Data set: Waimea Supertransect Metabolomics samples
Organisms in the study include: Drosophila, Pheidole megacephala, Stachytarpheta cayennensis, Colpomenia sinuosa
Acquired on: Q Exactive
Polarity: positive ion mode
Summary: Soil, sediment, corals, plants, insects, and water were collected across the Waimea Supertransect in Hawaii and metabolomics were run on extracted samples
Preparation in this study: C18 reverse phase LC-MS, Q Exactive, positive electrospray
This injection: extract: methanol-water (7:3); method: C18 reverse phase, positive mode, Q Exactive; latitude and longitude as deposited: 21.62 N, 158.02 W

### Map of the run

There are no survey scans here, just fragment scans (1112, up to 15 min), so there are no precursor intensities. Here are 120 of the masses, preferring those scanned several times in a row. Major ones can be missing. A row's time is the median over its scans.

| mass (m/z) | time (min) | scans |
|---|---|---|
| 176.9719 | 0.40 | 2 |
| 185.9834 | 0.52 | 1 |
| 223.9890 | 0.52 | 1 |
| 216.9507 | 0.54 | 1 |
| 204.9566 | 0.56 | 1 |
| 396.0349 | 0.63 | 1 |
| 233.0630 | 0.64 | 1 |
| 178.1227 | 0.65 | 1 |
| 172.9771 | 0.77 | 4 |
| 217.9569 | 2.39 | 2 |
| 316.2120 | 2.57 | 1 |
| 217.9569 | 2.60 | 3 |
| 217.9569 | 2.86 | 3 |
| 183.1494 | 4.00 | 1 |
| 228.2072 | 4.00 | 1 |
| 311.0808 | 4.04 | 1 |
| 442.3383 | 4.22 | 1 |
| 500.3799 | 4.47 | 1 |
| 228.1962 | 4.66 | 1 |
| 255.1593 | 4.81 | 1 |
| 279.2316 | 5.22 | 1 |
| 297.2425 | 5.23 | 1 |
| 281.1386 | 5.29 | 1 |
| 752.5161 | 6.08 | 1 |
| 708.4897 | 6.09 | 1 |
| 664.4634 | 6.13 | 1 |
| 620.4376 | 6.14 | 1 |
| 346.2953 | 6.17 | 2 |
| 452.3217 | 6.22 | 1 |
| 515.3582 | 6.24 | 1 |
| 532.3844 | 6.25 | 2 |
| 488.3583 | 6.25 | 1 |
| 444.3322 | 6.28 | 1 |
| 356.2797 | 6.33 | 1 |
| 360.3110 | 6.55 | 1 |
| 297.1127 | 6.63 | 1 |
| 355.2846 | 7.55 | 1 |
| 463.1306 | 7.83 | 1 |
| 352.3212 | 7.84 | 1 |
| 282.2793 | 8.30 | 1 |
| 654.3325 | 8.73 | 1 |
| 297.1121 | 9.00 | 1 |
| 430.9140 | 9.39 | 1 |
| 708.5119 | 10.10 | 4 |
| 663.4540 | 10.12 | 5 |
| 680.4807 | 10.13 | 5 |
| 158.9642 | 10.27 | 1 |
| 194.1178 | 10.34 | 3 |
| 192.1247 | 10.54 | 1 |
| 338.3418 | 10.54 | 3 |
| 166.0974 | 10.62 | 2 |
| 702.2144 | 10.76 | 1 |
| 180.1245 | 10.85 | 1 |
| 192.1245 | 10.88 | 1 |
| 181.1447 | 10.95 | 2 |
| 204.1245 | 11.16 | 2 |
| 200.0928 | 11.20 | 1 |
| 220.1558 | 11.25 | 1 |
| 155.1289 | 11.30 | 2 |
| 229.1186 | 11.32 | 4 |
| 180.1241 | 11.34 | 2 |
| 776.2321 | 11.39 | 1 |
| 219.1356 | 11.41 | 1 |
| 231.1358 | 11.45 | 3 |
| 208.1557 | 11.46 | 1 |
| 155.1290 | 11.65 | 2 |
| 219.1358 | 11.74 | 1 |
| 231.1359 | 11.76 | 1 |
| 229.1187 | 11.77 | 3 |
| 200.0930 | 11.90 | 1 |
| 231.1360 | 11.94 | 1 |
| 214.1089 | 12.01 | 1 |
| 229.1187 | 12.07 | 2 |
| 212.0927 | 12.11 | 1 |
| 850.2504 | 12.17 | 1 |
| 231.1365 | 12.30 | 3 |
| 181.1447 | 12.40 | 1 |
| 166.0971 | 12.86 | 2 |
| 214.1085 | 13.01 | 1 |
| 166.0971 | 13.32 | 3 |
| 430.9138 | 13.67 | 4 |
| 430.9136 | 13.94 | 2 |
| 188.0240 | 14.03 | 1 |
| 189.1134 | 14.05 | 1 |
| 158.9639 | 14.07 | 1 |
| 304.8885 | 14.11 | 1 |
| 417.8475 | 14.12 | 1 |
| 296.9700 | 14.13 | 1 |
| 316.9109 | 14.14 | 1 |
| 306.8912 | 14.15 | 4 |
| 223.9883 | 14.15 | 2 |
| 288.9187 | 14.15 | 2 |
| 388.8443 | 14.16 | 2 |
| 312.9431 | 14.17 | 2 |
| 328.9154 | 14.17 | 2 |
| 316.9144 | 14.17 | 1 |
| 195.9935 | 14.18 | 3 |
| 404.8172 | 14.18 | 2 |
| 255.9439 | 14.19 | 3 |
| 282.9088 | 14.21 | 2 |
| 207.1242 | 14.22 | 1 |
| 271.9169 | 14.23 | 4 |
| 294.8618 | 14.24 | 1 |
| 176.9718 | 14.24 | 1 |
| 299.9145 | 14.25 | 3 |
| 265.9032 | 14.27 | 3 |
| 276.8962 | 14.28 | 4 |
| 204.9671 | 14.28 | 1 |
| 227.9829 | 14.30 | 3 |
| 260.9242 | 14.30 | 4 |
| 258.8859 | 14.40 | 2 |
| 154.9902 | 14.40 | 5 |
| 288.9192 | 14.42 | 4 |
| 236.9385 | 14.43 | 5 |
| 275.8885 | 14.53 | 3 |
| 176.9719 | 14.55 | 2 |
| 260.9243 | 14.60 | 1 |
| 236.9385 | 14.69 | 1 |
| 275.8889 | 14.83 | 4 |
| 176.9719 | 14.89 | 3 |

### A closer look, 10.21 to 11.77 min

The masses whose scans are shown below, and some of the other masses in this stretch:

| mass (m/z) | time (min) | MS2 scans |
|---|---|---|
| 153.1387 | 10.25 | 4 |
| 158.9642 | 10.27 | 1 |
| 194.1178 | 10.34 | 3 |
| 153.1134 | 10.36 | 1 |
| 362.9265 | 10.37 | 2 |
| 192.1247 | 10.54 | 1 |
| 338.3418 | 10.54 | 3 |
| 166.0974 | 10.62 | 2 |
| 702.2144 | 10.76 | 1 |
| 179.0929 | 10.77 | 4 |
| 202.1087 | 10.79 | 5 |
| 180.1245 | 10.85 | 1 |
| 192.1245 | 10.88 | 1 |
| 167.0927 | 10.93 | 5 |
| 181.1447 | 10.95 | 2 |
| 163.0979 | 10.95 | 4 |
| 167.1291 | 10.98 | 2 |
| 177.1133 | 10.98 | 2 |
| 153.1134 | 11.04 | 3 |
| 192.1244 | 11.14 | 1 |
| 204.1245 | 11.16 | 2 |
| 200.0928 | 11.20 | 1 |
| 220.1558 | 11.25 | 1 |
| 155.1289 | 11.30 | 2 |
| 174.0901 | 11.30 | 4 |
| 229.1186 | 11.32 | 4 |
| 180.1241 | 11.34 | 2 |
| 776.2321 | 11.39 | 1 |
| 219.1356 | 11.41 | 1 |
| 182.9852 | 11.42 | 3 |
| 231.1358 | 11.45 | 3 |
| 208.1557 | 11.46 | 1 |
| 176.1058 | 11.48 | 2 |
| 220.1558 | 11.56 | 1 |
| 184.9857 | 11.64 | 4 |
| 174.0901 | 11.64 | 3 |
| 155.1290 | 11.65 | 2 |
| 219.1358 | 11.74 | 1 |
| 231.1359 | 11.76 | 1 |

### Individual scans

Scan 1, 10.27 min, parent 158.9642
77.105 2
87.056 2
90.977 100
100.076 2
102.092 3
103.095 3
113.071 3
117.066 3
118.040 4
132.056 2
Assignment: Likely salt cluster ion. A better scan would help confirm this. (p = 0.78)

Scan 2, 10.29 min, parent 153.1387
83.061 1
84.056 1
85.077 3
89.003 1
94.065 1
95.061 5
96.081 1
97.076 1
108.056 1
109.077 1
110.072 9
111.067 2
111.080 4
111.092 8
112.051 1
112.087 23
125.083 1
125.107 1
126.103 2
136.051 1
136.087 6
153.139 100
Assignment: Ion formula C9H17N2+; adduct and structure open. A better scan would help confirm this.

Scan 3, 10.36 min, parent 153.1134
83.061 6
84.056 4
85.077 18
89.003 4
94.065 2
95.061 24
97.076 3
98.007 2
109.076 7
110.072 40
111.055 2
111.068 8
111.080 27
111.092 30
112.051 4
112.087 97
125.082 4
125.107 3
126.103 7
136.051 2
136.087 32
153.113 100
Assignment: Ion formula C7H13N4+; adduct and structure open. (p = 1.00).
Fragment ions: 83.061: C4H7N2+ (loss of C3H6N2); 84.056: C3H6N3+ (loss of C4H7N); 85.077: C4H9N2+ (loss of C3H4N2); 95.061: C5H7N2+ (loss of C2H6N2); 109.076: C6H9N2+ (loss of CH4N2); 110.072: C5H8N3+ (loss of C2H5N); 111.068: C4H7N4+ (loss of C3H6); 111.092: C6H11N2+ (loss of CH2N2); 112.087: C5H10N3+ (loss of C2H3N); 125.082: C5H9N4+ (loss of C2H4); 126.103: C6H12N3+ (loss of HCN); 136.087: C7H10N3+ (loss of NH3); 153.113: C7H13N4+ precursor

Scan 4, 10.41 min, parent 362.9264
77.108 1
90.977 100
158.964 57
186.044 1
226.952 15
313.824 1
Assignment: Likely salt cluster ion. (p = 0.94)

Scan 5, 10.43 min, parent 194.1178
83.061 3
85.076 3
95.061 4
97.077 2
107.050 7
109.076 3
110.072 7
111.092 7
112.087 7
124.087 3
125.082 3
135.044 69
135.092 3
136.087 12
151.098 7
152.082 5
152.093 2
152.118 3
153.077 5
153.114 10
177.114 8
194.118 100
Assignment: Ion formula C11H16NO2+; adduct and structure open. (p = 0.90).
Fragment ions: 107.050: C7H7O+ (loss of C4H9NO); 135.044: C8H7O2+ (loss of C3H9N); 194.118: C11H16NO2+ precursor

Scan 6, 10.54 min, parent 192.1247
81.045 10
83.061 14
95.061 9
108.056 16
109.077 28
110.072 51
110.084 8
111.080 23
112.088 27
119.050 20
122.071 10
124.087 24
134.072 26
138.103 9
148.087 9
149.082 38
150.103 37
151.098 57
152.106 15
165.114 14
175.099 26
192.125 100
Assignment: Ion formula C9H14N5+; adduct and structure open. (p = 0.96).
Fragment ions: 81.045: C4H5N2+; 83.061: C4H7N2+; 95.061: C5H7N2+ (loss of C4H7N3); 108.056: C5H6N3+ (loss of C4H8N2); 109.077: C6H9N2+ (loss of C3H5N3); 110.072: C5H8N3+ (loss of C4H6N2); 112.088: C5H10N3+ (loss of C4H4N2); 122.071: C6H8N3+ (loss of C3H6N2); 124.087: C6H10N3+ (loss of C3H4N2); 134.072: C7H8N3+ (loss of C2H6N2); 138.103: C7H12N3+ (loss of C2H2N2); 148.087: C8H10N3+ (loss of CH4N2); 149.082: C7H9N4+ (loss of C2H5N); 150.103: C8H12N3+ (loss of CH2N2); 151.098: C7H11N4+ (loss of C2H3N); 152.106: C7H12N4+•; 165.114: C8H13N4+ (loss of HCN); 175.099: C9H11N4+ (loss of NH3); 192.125: C9H14N5+ precursor

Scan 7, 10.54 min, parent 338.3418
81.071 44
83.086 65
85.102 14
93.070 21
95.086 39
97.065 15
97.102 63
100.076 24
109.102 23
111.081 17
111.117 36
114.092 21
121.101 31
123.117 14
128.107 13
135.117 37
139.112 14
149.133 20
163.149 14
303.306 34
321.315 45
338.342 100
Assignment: Ion C22H44NO+, likely [M+H]+ of C22H43NO; structure open. (p = 0.98).
Fragment ions: 81.071: C6H9+; 83.086: C6H11+; 85.102: C6H13+; 93.070: C7H9+; 95.086: C7H11+; 97.065: C6H9O+; 97.102: C7H13+; 100.076: C5H10NO+; 109.102: C8H13+; 111.081: C7H11O+; 111.117: C8H15+; 114.092: C6H12NO+; 121.101: C9H13+; 123.117: C9H15+; 128.107: C7H14NO+; 135.117: C10H15+; 139.112: C9H15O+; 149.133: C11H17+; 163.149: C12H19+; 303.306: C22H39+ (loss of H2O + NH3); 338.342: C22H44NO+ precursor

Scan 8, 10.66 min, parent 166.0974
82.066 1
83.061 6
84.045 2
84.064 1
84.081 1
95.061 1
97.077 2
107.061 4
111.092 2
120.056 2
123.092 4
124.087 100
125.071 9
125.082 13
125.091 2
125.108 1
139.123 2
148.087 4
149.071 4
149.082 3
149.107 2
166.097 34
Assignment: Ion C8H12N3O+, likely [M+H]+ of C8H11N3O; structure open. (p = 0.88).
Fragment ions: 83.061: C4H7N2+ (loss of C4H5NO); 124.087: C6H10N3+ (loss of C2H2O); 125.071: C6H9N2O+ (loss of C2H3N); 166.097: C8H12N3O+ precursor
Possible structures for C8H11N3O [M+H]+ (probability): N-(2,5-dimethylpyrimidin-4-yl)acetamide, CC(=O)Nc1nc(C)ncc1C (in silico) 9%; CC(=O)Nc1cnc(C)nc1C (in silico) 4%; CC(=O)Nc1nc(C)cnc1C (in silico) 4%; something else 83%

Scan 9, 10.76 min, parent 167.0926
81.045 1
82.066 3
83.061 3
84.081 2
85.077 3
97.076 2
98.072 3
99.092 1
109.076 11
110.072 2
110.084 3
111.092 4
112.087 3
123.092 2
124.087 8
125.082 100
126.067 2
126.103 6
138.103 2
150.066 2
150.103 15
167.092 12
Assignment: Ion C7H11N4O+, likely [M+H]+ of C7H10N4O; structure open. (p = 0.90). Likely class: Organonitrogen compounds.
Fragment ions: 109.076: C6H9N2+ (loss of CH2N2O); 124.087: C6H10N3+ (loss of HNCO); 125.082: C5H9N4+ (loss of C2H2O); 167.092: C7H11N4O+ precursor
Possible structures for C7H10N4O [M+H]+ (probability): CC(=O)Nc1nc(C)nc(C)n1 (in silico) 9%; CC(=O)Nc1nnc(C)c(C)n1 (in silico) 5%; N-(4-amino-2-methylpyrimidin-5-yl)acetamide, CC(=O)Nc1cnc(C)nc1N 4%; something else 82%

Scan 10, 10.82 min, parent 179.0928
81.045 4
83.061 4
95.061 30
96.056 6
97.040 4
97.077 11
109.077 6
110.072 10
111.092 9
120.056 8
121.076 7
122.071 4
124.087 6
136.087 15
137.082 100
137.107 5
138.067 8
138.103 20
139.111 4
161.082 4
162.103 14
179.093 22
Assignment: Ion formula C8H11N4O+; adduct and structure open. (p = 0.96).
Fragment ions: 81.045: C4H5N2+ (loss of C4H6N2O); 83.061: C4H7N2+ (loss of C4H4N2O); 95.061: C5H7N2+ (loss of C3H4N2O); 96.056: C4H6N3+ (loss of C4H5NO); 97.077: C5H9N2+ (loss of C3H2N2O); 109.077: C6H9N2+ (loss of C2H2N2O); 110.072: C5H8N3+ (loss of C3H3NO); 111.092: C6H11N2+ (loss of C2N2O); 120.056: C6H6N3+ (loss of C2H5NO); 121.076: C7H9N2+ (loss of CH2N2O); 124.087: C6H10N3+ (loss of C2HNO); 136.087: C7H10N3+ (loss of HNCO); 137.082: C6H9N4+ (loss of C2H2O); 138.067: C6H8N3O+ (loss of C2H3N); 161.082: C8H9N4+ (loss of H2O); 179.093: C8H11N4O+ precursor

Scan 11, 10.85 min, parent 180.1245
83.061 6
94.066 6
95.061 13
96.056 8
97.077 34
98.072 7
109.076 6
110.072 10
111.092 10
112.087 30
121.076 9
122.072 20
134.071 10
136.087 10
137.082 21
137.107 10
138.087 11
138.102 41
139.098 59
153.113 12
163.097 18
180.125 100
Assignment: Ion formula C8H14N5+; adduct and structure open. (p = 0.99).
Fragment ions: 83.061: C4H7N2+ (loss of C4H7N3); 94.066: C6H8N+ (loss of C2H6N4); 95.061: C5H7N2+ (loss of C3H7N3); 96.056: C4H6N3+ (loss of C4H8N2); 97.077: C5H9N2+ (loss of C3H5N3); 98.072: C4H8N3+ (loss of C4H6N2); 109.076: C6H9N2+ (loss of C2H5N3); 110.072: C5H8N3+ (loss of C3H6N2); 111.092: C6H11N2+ (loss of C2H3N3); 112.087: C5H10N3+ (loss of C3H4N2); 121.076: C7H9N2+ (loss of CH5N3); 122.072: C6H8N3+ (loss of C2H6N2); 134.071: C7H8N3+ (loss of CH6N2); 136.087: C7H10N3+ (loss of CH4N2); 137.082: C6H9N4+ (loss of C2H5N); 138.102: C7H12N3+ (loss of CH2N2); 139.098: C6H11N4+ (loss of C2H3N); 153.113: C7H13N4+ (loss of HCN); 180.125: C8H14N5+ precursor

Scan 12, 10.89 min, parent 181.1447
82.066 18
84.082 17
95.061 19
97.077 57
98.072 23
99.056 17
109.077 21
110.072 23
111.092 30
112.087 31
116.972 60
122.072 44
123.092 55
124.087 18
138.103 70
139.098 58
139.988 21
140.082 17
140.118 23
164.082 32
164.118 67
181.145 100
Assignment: Tentative composition C9H17N4+. (p = 0.88).
Fragment ions: 82.066: C5H8N+ (loss of C4H9N3); 84.082: C5H10N+ (loss of C4H7N3); 95.061: C5H7N2+ (loss of C4H10N2); 97.077: C5H9N2+ (loss of C4H8N2); 98.072: C4H8N3+ (loss of C5H9N); 109.077: C6H9N2+ (loss of C3H8N2); 110.072: C5H8N3+ (loss of C4H9N); 111.092: C6H11N2+ (loss of C3H6N2); 112.087: C5H10N3+ (loss of C4H7N); 122.072: C6H8N3+ (loss of C3H9N); 123.092: C7H11N2+ (loss of C2H6N2); 124.087: C6H10N3+ (loss of C3H7N); 138.103: C7H12N3+ (loss of C2H5N); 139.098: C6H11N4+ (loss of C3H6); 140.118: C7H14N3+ (loss of C2H3N); 164.118: C9H14N3+ (loss of NH3); 181.145: C9H17N4+ precursor

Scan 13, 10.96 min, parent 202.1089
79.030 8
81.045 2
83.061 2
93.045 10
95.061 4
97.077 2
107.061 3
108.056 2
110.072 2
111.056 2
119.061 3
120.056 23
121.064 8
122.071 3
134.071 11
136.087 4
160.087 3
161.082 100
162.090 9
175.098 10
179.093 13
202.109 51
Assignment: Ion formula C10H12N5+; adduct and structure open. (p = 0.99).
Fragment ions: 79.030: C4H3N2+; 93.045: C5H5N2+; 120.056: C6H6N3+ (loss of C4H6N2); 134.071: C7H8N3+ (loss of C3H4N2); 136.087: C7H10N3+ (loss of C3H2N2); 161.082: C8H9N4+ (loss of C2H3N); 175.098: C9H11N4+ (loss of HCN); 202.109: C10H12N5+ precursor

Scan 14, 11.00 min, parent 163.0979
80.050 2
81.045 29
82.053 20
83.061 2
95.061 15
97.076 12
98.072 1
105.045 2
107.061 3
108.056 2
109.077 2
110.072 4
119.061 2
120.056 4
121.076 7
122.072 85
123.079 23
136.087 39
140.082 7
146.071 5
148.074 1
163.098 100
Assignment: Ion formula C8H11N4+; adduct and structure open. (p = 1.00).
Fragment ions: 81.045: C4H5N2+ (loss of C4H6N2); 95.061: C5H7N2+ (loss of C3H4N2); 97.076: C5H9N2+ (loss of C3H2N2); 110.072: C5H8N3+ (loss of C3H3N); 120.056: C6H6N3+ (loss of C2H5N); 121.076: C7H9N2+ (loss of CH2N2); 122.072: C6H8N3+ (loss of C2H3N); 123.079: C6H9N3+•; 136.087: C7H10N3+ (loss of HCN); 146.071: C8H8N3+ (loss of NH3); 163.098: C8H11N4+ precursor

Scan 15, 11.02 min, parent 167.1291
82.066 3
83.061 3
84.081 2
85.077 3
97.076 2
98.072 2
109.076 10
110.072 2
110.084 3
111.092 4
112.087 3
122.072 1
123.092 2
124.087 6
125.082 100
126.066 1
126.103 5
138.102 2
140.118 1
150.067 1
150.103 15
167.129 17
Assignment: Ion formula C8H15N4+; adduct and structure open. (p = 1.00).
Fragment ions: 109.076: C6H9N2+ (loss of C2H6N2); 111.092: C6H11N2+ (loss of C2H4N2); 124.087: C6H10N3+ (loss of C2H5N); 125.082: C5H9N4+ (loss of C3H6); 126.103: C6H12N3+ (loss of C2H3N); 150.103: C8H12N3+ (loss of NH3); 167.129: C8H15N4+ precursor

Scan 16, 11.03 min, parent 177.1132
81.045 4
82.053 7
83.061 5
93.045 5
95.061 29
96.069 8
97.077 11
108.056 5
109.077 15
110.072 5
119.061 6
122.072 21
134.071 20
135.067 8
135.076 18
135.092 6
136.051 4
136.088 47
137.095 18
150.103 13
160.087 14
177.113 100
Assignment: Ion formula C9H13N4+; adduct and structure open. (p = 1.00).
Fragment ions: 81.045: C4H5N2+ (loss of C5H8N2); 83.061: C4H7N2+ (loss of C5H6N2); 93.045: C5H5N2+ (loss of C4H8N2); 95.061: C5H7N2+ (loss of C4H6N2); 97.077: C5H9N2+ (loss of C4H4N2); 108.056: C5H6N3+ (loss of C4H7N); 109.077: C6H9N2+ (loss of C3H4N2); 110.072: C5H8N3+ (loss of C4H5N); 119.061: C7H7N2+ (loss of C2H6N2); 122.072: C6H8N3+ (loss of C3H5N); 134.071: C7H8N3+ (loss of C2H5N); 135.067: C6H7N4+ (loss of C3H6); 135.092: C8H11N2+ (loss of CH2N2); 136.088: C7H10N3+ (loss of C2H3N); 137.095: C7H11N3+•; 150.103: C8H12N3+ (loss of HCN); 160.087: C9H10N3+ (loss of NH3); 177.113: C9H13N4+ precursor

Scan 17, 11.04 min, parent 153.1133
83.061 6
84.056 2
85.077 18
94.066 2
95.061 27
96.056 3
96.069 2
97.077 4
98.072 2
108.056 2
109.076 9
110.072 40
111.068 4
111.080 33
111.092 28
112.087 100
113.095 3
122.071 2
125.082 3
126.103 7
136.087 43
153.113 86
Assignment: Ion formula C7H13N4+; adduct and structure open. (p = 1.00).
Fragment ions: 83.061: C4H7N2+ (loss of C3H6N2); 85.077: C4H9N2+ (loss of C3H4N2); 95.061: C5H7N2+ (loss of C2H6N2); 109.076: C6H9N2+ (loss of CH4N2); 110.072: C5H8N3+ (loss of C2H5N); 111.092: C6H11N2+ (loss of CH2N2); 112.087: C5H10N3+ (loss of C2H3N); 126.103: C6H12N3+ (loss of HCN); 136.087: C7H10N3+ (loss of NH3); 153.113: C7H13N4+ precursor

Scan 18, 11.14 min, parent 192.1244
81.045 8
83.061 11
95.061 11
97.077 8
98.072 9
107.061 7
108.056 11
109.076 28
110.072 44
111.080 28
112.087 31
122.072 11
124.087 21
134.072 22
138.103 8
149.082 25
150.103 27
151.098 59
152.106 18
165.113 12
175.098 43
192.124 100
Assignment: Ion formula C9H14N5+; adduct and structure open. (p = 1.00).
Fragment ions: 81.045: C4H5N2+; 83.061: C4H7N2+; 95.061: C5H7N2+ (loss of C4H7N3); 97.077: C5H9N2+ (loss of C4H5N3); 98.072: C4H8N3+ (loss of C5H6N2); 107.061: C6H7N2+ (loss of C3H7N3); 108.056: C5H6N3+ (loss of C4H8N2); 109.076: C6H9N2+ (loss of C3H5N3); 110.072: C5H8N3+ (loss of C4H6N2); 112.087: C5H10N3+ (loss of C4H4N2); 122.072: C6H8N3+ (loss of C3H6N2); 124.087: C6H10N3+ (loss of C3H4N2); 134.072: C7H8N3+ (loss of C2H6N2); 138.103: C7H12N3+ (loss of C2H2N2); 149.082: C7H9N4+ (loss of C2H5N); 150.103: C8H12N3+ (loss of CH2N2); 151.098: C7H11N4+ (loss of C2H3N); 152.106: C7H12N4+•; 165.113: C8H13N4+ (loss of HCN); 175.098: C9H11N4+ (loss of NH3); 192.124: C9H14N5+ precursor

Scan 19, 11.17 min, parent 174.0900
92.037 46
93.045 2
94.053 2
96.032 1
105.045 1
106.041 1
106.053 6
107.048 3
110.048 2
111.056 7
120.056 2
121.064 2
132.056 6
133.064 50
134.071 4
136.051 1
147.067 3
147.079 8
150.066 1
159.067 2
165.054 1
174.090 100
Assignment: Neutral losses: HCN to 147.079. Low-mass fragments fit 134.071 C7H8N3+, 132.056 C7H6N3+. Formula: undetermined. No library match.

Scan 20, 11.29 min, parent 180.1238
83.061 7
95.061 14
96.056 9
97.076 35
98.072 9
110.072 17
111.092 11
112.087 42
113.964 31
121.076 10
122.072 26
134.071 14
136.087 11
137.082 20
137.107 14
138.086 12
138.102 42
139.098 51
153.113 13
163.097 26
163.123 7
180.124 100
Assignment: Tentative composition C8H14N5+. (p = 0.57).
Fragment ions: 83.061: C4H7N2+ (loss of C4H7N3); 95.061: C5H7N2+ (loss of C3H7N3); 96.056: C4H6N3+ (loss of C4H8N2); 97.076: C5H9N2+ (loss of C3H5N3); 98.072: C4H8N3+ (loss of C4H6N2); 110.072: C5H8N3+ (loss of C3H6N2); 111.092: C6H11N2+ (loss of C2H3N3); 112.087: C5H10N3+ (loss of C3H4N2); 121.076: C7H9N2+ (loss of CH5N3); 122.072: C6H8N3+ (loss of C2H6N2); 134.071: C7H8N3+ (loss of CH6N2); 136.087: C7H10N3+ (loss of CH4N2); 137.082: C6H9N4+ (loss of C2H5N); 138.102: C7H12N3+ (loss of CH2N2); 139.098: C6H11N4+ (loss of C2H3N); 180.124: C8H14N5+ precursor

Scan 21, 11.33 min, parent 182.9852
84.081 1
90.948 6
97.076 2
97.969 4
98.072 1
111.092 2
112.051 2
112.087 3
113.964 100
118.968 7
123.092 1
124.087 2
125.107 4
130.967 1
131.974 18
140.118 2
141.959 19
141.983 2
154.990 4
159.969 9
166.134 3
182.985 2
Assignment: Probably not a sample metabolite as such: iron adduct ion, FeC5H7N2O2+. A better scan would help confirm this. (p = 0.91)

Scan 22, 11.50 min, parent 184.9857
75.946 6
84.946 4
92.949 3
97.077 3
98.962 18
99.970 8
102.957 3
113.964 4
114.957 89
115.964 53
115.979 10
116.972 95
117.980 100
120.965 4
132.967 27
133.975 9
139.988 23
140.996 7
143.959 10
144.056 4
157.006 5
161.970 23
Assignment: Likely inorganic or metal-containing ion. (p = 0.80)

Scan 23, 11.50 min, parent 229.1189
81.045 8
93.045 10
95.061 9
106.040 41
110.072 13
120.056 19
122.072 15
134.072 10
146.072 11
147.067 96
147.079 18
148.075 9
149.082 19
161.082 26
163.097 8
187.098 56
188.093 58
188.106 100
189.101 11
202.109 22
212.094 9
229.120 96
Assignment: Tentative composition C11H13N6+. (p = 0.57).
Fragment ions: 81.045: C4H5N2+; 93.045: C5H5N2+; 95.061: C5H7N2+; 106.040: C5H4N3+; 110.072: C5H8N3+; 120.056: C6H6N3+; 122.072: C6H8N3+; 134.072: C7H8N3+ (loss of C4H5N3); 146.072: C8H8N3+ (loss of C3H5N3); 147.067: C7H7N4+ (loss of C4H6N2); 147.079: C8H9N3+•; 149.082: C7H9N4+ (loss of C4H4N2); 161.082: C8H9N4+ (loss of C3H4N2); 187.098: C10H11N4+ (loss of CH2N2); 188.106: C10H12N4+•; 202.109: C10H12N5+ (loss of HCN); 212.094: C11H10N5+ (loss of NH3); 229.120: C11H13N6+ precursor

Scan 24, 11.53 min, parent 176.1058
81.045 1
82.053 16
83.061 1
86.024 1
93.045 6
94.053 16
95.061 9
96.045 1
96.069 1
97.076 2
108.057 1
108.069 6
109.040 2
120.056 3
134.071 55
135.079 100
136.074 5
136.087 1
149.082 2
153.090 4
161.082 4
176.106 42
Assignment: Low-mass fragments fit 134.071 C7H8N3+. Formula: undetermined. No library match.

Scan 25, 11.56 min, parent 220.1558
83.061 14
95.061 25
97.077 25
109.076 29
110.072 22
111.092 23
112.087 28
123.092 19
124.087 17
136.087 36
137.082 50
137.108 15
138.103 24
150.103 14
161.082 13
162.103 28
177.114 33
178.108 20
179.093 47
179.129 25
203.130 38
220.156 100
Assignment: Tentative composition C11H18N5+. (p = 0.52).
Fragment ions: 83.061: C4H7N2+; 95.061: C5H7N2+; 97.077: C5H9N2+; 109.076: C6H9N2+; 110.072: C5H8N3+; 111.092: C6H11N2+; 112.087: C5H10N3+; 123.092: C7H11N2+ (loss of C4H7N3); 124.087: C6H10N3+ (loss of C5H8N2); 136.087: C7H10N3+ (loss of C4H8N2); 137.082: C6H9N4+ (loss of C5H9N); 137.108: C8H13N2+ (loss of C3H5N3); 138.103: C7H12N3+ (loss of C4H6N2); 150.103: C8H12N3+ (loss of C3H6N2); 161.082: C8H9N4+ (loss of C3H9N); 162.103: C9H12N3+ (loss of C2H6N2); 203.130: C11H15N4+ (loss of NH3); 220.156: C11H18N5+ precursor

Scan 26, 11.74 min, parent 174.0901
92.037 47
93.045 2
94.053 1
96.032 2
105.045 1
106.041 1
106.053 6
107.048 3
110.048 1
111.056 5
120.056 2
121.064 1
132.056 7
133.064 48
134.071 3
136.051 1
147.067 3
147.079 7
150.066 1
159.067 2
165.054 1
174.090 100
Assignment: Neutral losses: HCN to 147.079. Low-mass fragments fit 134.071 C7H8N3+, 132.056 C7H6N3+. Formula: undetermined. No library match.

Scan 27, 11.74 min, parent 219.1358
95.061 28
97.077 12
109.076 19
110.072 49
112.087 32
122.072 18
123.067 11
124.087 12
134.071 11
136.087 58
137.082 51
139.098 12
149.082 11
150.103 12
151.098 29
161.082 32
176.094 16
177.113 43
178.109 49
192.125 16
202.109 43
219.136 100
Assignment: Tentative composition C10H15N6+. (p = 0.74).
Fragment ions: 95.061: C5H7N2+; 97.077: C5H9N2+; 109.076: C6H9N2+; 110.072: C5H8N3+; 112.087: C5H10N3+; 122.072: C6H8N3+ (loss of C4H7N3); 123.067: C5H7N4+ (loss of C5H8N2); 124.087: C6H10N3+ (loss of C4H5N3); 134.071: C7H8N3+ (loss of C3H7N3); 136.087: C7H10N3+ (loss of C3H5N3); 137.082: C6H9N4+ (loss of C4H6N2); 139.098: C6H11N4+ (loss of C4H4N2); 149.082: C7H9N4+ (loss of C3H6N2); 150.103: C8H12N3+ (loss of C2H3N3); 151.098: C7H11N4+ (loss of C3H4N2); 161.082: C8H9N4+ (loss of C2H6N2); 176.094: C8H10N5+ (loss of C2H5N); 178.109: C8H12N5+ (loss of C2H3N); 192.125: C9H14N5+ (loss of HCN); 202.109: C10H12N5+ (loss of NH3); 219.136: C10H15N6+ precursor

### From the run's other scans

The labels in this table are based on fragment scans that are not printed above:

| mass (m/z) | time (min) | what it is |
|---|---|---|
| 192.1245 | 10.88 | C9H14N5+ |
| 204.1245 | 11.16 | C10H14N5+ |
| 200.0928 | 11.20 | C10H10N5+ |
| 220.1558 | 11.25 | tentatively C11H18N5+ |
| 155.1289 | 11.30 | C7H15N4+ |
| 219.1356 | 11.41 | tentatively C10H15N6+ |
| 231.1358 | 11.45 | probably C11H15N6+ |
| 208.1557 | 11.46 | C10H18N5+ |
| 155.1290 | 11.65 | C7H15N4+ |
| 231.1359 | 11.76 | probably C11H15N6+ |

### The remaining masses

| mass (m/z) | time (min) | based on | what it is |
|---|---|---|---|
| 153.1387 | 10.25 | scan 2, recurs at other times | probably C9H17N2+ (perhaps background, or a peak's tail) |
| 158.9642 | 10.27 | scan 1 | probably a salt cluster ion |
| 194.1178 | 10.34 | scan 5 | C11H16NO2+ |
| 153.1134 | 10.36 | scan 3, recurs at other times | C7H13N4+ (perhaps background, or a peak's tail) |
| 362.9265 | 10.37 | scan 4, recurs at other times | probably a salt cluster ion (perhaps background, or a peak's tail) |
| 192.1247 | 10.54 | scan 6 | C9H14N5+ |
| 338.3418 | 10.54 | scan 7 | probably C22H43NO [M+H]+ |
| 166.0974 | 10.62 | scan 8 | probably C8H11N3O [M+H]+ |
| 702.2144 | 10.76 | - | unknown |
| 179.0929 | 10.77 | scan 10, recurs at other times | C8H11N4O+ (perhaps background, or a peak's tail) |
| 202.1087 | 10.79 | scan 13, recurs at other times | C10H12N5+ (perhaps background, or a peak's tail) |
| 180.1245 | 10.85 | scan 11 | C8H14N5+ |
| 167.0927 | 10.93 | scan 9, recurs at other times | probably C7H10N4O [M+H]+ (perhaps background, or a peak's tail) |
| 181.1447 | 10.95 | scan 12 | tentatively C9H17N4+ |
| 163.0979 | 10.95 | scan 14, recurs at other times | C8H11N4+ (perhaps background, or a peak's tail) |
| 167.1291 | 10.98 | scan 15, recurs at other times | C8H15N4+ (perhaps background, or a peak's tail) |
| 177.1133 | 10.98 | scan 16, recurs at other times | C9H13N4+ (perhaps background, or a peak's tail) |
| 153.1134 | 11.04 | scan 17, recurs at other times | C7H13N4+ (perhaps background, or a peak's tail) |
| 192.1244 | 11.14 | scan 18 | C9H14N5+ |
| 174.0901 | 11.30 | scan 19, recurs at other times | unknown (perhaps background, or a peak's tail) |
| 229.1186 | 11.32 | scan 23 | tentatively C11H13N6+ |
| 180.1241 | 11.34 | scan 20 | tentatively C8H14N5+ |
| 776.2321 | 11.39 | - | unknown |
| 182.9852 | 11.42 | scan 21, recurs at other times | probably an iron adduct ion (perhaps background, or a peak's tail) |
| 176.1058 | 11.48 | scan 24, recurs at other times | unknown (perhaps background, or a peak's tail) |
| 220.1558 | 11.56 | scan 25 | tentatively C11H18N5+ |
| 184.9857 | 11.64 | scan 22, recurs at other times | probably an inorganic or metal-containing ion (perhaps background, or a peak's tail) |
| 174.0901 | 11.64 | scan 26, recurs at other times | unknown (perhaps background, or a peak's tail) |
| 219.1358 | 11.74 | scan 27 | tentatively C10H15N6+ |